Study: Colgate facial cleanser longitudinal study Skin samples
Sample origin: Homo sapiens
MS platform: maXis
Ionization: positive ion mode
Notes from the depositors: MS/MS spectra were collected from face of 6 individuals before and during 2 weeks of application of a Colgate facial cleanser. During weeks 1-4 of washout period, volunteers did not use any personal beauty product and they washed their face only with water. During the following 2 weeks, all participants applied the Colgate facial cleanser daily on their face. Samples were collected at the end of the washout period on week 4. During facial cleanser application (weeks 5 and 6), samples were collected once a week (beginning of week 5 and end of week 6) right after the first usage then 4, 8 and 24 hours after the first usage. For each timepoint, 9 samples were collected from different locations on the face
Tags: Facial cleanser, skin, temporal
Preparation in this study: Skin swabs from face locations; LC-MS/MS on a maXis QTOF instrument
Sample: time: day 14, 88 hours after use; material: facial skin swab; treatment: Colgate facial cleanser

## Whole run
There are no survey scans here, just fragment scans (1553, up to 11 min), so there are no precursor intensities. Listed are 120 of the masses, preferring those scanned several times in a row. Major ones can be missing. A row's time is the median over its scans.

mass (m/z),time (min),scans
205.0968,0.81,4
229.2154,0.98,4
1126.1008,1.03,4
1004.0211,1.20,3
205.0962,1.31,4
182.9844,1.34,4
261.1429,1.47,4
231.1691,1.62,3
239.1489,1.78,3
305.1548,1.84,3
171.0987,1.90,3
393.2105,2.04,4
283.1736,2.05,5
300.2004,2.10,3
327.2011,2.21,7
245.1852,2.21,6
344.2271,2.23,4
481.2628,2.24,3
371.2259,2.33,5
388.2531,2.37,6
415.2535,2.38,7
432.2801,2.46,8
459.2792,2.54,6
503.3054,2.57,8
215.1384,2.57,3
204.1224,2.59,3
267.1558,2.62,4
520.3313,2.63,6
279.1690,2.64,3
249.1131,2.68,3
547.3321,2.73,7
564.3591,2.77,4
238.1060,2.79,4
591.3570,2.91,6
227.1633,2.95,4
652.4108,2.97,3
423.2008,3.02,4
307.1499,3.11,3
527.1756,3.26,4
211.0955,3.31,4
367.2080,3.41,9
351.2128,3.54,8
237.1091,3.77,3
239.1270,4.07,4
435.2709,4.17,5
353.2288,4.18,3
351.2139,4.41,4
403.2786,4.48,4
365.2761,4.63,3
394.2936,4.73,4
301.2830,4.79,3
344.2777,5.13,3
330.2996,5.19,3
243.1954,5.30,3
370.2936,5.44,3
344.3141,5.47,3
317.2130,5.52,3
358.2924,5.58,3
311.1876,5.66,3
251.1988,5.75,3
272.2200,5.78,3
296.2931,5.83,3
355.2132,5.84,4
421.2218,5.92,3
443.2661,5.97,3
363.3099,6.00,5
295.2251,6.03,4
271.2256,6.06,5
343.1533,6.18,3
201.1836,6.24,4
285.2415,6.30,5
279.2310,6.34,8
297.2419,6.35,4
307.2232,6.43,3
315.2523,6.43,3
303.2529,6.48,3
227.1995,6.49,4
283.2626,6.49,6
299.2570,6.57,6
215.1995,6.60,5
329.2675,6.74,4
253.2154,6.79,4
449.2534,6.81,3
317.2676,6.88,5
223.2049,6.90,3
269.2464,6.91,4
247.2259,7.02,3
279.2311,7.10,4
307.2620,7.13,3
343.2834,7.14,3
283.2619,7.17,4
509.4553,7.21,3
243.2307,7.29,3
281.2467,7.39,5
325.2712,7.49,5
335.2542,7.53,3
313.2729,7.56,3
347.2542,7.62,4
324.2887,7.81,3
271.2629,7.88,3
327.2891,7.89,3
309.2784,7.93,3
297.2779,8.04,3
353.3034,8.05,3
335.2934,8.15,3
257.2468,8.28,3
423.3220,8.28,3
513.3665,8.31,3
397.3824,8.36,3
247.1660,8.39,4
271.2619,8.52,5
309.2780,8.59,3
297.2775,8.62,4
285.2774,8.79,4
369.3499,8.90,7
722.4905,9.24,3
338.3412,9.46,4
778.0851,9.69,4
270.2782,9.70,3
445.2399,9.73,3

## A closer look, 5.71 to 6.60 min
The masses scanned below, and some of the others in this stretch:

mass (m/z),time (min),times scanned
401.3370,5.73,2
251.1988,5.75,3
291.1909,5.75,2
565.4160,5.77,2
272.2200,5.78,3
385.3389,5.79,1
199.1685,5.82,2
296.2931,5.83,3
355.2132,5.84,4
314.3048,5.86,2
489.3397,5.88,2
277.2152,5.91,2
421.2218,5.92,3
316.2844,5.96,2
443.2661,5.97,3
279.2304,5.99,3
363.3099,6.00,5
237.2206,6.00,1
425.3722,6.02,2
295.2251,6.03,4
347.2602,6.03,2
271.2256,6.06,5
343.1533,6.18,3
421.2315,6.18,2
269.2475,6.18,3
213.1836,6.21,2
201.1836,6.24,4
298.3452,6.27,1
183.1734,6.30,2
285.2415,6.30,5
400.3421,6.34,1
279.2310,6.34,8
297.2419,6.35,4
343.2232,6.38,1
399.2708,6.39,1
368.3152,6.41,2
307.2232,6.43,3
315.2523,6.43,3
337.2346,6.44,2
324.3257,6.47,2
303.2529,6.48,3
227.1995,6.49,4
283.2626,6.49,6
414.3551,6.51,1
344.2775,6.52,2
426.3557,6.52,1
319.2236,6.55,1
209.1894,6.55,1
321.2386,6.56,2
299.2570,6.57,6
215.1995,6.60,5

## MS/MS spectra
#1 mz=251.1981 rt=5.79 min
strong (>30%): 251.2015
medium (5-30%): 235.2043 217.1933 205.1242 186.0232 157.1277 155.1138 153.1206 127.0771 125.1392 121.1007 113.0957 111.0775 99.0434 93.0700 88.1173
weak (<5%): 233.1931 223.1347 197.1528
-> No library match. No formula scored well.

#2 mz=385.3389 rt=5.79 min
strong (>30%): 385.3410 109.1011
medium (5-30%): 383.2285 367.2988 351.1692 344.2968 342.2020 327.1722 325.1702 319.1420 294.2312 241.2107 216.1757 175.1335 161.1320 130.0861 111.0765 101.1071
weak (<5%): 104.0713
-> Tentative composition C22H45N2O3+. A better scan would help confirm this.

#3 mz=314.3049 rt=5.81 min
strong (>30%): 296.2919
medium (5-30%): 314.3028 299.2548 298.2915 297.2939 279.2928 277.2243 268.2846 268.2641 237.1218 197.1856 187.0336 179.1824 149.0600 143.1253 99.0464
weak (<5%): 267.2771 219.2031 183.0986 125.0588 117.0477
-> Likely formula C19H39NO2 ([M+H]+, ion C19H40NO2+).
Annotated peaks: m/z 268.2641 C17H34NO+; m/z 296.2919 C19H38NO+; m/z 314.3028 C19H40NO2+ (precursor)

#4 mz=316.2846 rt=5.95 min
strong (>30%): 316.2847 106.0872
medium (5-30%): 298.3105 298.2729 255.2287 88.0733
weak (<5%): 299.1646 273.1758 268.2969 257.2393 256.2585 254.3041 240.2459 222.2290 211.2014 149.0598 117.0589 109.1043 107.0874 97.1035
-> Likely formula C18H37NO3 ([M+H]+, ion C18H38NO3+).

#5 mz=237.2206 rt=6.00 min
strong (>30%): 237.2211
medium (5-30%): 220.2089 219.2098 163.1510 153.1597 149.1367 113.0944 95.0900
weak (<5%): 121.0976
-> Likely formula C16H28O ([M+H]+, ion C16H29O+).

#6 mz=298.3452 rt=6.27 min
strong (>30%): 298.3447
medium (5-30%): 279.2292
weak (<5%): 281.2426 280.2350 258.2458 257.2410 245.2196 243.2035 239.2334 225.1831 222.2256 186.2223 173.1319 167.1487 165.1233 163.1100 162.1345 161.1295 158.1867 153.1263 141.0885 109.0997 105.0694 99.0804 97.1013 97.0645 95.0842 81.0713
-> Tentative composition C20H44N+. A better scan would help confirm this.

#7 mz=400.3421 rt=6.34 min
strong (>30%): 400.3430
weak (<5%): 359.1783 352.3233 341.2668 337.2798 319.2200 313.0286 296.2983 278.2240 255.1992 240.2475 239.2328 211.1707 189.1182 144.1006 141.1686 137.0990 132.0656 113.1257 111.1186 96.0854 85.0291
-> CAR 16:0, C23H45NO4, [M+H]+; acylcarnitine by its class-specific fragments.
Annotated peaks: m/z 85.0291 C4H5O2+; m/z 132.0656 C5H10NO3+; m/z 144.1006 C7H14NO2+; m/z 341.2668 C20H37O4+; m/z 400.3430 C23H46NO4+ (precursor)

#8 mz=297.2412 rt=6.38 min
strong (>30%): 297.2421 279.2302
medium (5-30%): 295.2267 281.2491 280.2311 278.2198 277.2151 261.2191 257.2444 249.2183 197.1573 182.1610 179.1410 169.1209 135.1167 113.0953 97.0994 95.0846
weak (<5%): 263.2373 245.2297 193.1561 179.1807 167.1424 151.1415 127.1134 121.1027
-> The ion is C18H33O3+.
Annotated peaks: m/z 95.0846 C7H11+; m/z 113.0953 C7H13O+; m/z 135.1167 C10H15+; m/z 167.1424 C11H19O+; m/z 169.1209 C10H17O2+; m/z 179.1410 C12H19O+; m/z 249.2183 C17H29O+; m/z 261.2191 C18H29O+; m/z 279.2302 C18H31O2+; m/z 297.2421 C18H33O3+ (precursor)

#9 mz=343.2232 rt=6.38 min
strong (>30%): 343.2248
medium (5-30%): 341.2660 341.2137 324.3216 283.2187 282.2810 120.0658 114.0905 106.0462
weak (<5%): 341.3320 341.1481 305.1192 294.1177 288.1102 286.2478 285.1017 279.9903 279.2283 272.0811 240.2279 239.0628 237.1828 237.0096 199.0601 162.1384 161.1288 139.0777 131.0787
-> The ion is C20H32NaO3+. Another ion of the same compound would help confirm this.

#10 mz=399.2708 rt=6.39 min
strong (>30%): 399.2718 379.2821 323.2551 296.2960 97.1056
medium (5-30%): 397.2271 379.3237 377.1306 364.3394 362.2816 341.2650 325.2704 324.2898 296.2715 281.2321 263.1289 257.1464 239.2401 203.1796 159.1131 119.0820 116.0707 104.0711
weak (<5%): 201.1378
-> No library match. No formula scored well. Losses from the precursor: C2H2O3 to 325.2704. Small ions: 116.0707 C5H10NO2+, 104.0711 C4H10NO2+.

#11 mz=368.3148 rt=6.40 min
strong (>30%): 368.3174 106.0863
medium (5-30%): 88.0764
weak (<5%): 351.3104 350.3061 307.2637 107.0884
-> Level 3: related to FA 18:1 amide of diethanolamine, with -H2 (-2.0157 Da). Formula C22H41NO3, [M+H]+. The formula is firmer than the structure.
Annotated peaks: m/z 88.0764 C4H10NO+; m/z 106.0863 C4H12NO2+; m/z 307.2637 C20H35O2+; m/z 350.3061 C22H40NO2+; m/z 368.3174 C22H42NO3+ (precursor)

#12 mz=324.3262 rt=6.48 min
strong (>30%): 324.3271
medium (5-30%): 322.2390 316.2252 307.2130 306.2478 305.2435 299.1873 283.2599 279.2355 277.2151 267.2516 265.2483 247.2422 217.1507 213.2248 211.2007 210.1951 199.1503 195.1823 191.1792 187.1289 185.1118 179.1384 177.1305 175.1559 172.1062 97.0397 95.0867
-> Tentative composition C21H42NO+. A better scan would help confirm this.

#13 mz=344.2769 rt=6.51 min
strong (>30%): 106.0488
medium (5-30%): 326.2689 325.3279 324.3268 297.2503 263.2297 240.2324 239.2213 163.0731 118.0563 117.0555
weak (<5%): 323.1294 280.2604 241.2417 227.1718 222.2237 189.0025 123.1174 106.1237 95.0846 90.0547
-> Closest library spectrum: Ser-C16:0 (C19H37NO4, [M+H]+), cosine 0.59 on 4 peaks; too weak to name it. Tentative formulas, best first: C19H38NO4+ 0.92. The first would be C19H37NO4 as [M+H]+. If C19H38NO4+: assigned product ions: 326.2689 C19H36NO3+, 280.2604 C18H34NO+, 240.2324 C15H30NO+, 106.0488 C3H8NO3+, 95.0846 C7H11+, 90.0547 C3H8NO2+.

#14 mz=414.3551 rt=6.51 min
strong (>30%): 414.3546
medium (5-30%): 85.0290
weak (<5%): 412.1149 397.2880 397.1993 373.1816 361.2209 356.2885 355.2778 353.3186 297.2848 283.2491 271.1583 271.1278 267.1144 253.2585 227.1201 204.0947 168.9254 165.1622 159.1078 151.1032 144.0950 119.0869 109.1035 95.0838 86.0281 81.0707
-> Tentative composition C24H48NO4+.

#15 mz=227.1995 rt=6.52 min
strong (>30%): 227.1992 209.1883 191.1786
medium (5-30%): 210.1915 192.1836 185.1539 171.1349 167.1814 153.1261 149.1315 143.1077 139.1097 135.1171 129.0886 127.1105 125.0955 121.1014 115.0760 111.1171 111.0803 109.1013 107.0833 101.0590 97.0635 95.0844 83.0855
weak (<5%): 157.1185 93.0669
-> [M+H]+ of C14H26O2; a weak lead is delta-Tetradecalactone, CCCCCCCCCC1CCCC(=O)O1 or something close to it. Likely class: Lactones.
Annotated peaks: m/z 83.0855 C6H11+; m/z 95.0844 C7H11+; m/z 97.0635 C6H9O+; m/z 101.0590 C5H9O2+; m/z 109.1013 C8H13+; m/z 111.0803 C7H11O+; m/z 111.1171 C8H15+; m/z 121.1014 C9H13+; m/z 125.0955 C8H13O+; m/z 127.1105 C8H15O+; m/z 149.1315 C11H17+; m/z 153.1261 C10H17O+; m/z 185.1539 C11H21O2+; m/z 191.1786 C14H23+; m/z 209.1883 C14H25O+; m/z 227.1992 C14H27O2+ (precursor)
Candidates for C14H26O2 [M+H]+, with the chance of each: delta-Tetradecalactone, CCCCCCCCCC1CCCC(=O)O1: 0.36; gamma-Tetradecalactone, CCCCCCCCCCC1CCC(=O)O1: 0.07; 8-heptyloxocan-2-one, CCCCCCCC1CCCCCC(=O)O1: 0.04; other: 0.53

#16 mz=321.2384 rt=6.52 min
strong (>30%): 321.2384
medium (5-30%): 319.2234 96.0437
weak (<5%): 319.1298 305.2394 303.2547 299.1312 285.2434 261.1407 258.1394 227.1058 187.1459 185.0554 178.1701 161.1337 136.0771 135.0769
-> Tentative composition C20H33O3+. A better scan would help confirm this.

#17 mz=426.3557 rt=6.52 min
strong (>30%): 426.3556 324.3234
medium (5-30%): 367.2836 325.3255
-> Tentative composition C25H48NO4+.
Annotated peaks: m/z 324.3234 C21H42NO+; m/z 367.2836 C22H39O4+; m/z 426.3556 C25H48NO4+ (precursor)

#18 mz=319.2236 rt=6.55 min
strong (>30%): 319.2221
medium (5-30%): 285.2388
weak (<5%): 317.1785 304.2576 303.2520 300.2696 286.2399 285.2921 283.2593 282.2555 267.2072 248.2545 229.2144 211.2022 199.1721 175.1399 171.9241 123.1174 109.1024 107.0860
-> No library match. No formula scored well. Small ions: 123.1174 C9H15+, 107.0860 C8H11+.

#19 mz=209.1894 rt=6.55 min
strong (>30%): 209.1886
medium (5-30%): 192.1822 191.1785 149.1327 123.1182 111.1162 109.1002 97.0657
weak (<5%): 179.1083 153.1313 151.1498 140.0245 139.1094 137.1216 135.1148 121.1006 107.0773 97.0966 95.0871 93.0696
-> Comes out with scan 15, and the two masses fit one molecule, C14H26O2, as [M+H]+ there and [M+H-H2O]+ here. So this ion is probably C14H25O+.

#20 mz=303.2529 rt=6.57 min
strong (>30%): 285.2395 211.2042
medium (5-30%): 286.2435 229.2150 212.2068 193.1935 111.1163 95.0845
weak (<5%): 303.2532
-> The ion is C17H35O4+. Likely class: Glycerolipids.
Annotated peaks: m/z 95.0845 C7H11+; m/z 111.1163 C8H15+; m/z 193.1935 C14H25+; m/z 211.2042 C14H27O+; m/z 229.2150 C14H29O2+; m/z 285.2395 C17H33O3+; m/z 303.2532 C17H35O4+ (precursor)

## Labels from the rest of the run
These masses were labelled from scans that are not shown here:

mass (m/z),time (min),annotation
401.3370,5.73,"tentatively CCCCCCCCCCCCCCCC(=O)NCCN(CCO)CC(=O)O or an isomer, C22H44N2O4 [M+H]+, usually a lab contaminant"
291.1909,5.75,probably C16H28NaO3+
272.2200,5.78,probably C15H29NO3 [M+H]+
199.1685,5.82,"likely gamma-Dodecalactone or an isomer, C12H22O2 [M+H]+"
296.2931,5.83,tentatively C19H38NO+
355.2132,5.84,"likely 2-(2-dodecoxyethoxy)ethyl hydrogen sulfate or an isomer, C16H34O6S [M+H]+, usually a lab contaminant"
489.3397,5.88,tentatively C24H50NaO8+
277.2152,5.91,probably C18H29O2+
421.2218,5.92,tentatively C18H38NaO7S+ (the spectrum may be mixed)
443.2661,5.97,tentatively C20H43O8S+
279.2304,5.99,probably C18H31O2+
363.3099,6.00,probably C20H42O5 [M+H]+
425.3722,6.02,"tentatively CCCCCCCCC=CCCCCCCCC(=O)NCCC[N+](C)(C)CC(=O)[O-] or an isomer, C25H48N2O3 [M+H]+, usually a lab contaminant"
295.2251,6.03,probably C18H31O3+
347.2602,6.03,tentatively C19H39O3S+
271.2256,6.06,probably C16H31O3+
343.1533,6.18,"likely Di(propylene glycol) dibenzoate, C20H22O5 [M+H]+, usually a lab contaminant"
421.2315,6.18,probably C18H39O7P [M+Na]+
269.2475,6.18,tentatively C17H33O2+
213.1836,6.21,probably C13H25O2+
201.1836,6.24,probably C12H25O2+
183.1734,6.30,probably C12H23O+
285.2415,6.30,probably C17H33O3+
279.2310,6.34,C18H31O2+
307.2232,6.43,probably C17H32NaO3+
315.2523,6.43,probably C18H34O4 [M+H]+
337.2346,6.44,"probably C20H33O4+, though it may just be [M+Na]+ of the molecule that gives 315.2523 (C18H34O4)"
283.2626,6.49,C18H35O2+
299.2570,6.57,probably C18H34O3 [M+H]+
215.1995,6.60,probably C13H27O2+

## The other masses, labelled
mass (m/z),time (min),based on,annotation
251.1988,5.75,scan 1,unknown
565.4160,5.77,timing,probably [2M+Na]+ of the molecule that gives 272.2200 (C15H29NO3)
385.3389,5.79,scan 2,tentatively C22H45N2O3+
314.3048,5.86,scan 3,probably C19H39NO2 [M+H]+
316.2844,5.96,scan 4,probably C18H37NO3 [M+H]+
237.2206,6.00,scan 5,probably C16H28O [M+H]+
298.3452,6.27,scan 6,tentatively C20H44N+
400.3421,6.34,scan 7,"CAR 16:0, C23H45NO4 [M+H]+"
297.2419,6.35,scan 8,C18H33O3+
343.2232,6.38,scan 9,probably C20H32NaO3+
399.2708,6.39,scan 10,unknown
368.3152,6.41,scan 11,probably C22H41NO3 [M+H]+
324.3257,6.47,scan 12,tentatively C21H42NO+
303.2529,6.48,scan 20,C17H35O4+
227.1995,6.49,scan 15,"tentatively delta-Tetradecalactone or an isomer, C14H26O2 [M+H]+"
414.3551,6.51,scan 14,tentatively C24H48NO4+
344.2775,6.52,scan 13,unknown
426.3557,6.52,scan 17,tentatively C25H48NO4+
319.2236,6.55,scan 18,unknown
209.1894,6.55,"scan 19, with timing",probably [M+H-H2O]+ of the molecule that gives 227.1995 (tentatively delta-Tetradecalactone or an isomer)
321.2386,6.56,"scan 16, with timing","tentatively C20H33O3+, though it may just be [M+Na]+ of the molecule that gives 299.2570 (C18H34O3)"

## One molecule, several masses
- At 5.78 min, 2 masses probably come from one molecule, C15H29NO3: 272.2200 [M+H]+ and 565.4160 [2M+Na]+.
- At 6.49 min, 2 masses probably come from one molecule, tentatively delta-Tetradecalactone or an isomer (C14H26O2): 227.1995 [M+H]+ and 209.1894 [M+H-H2O]+.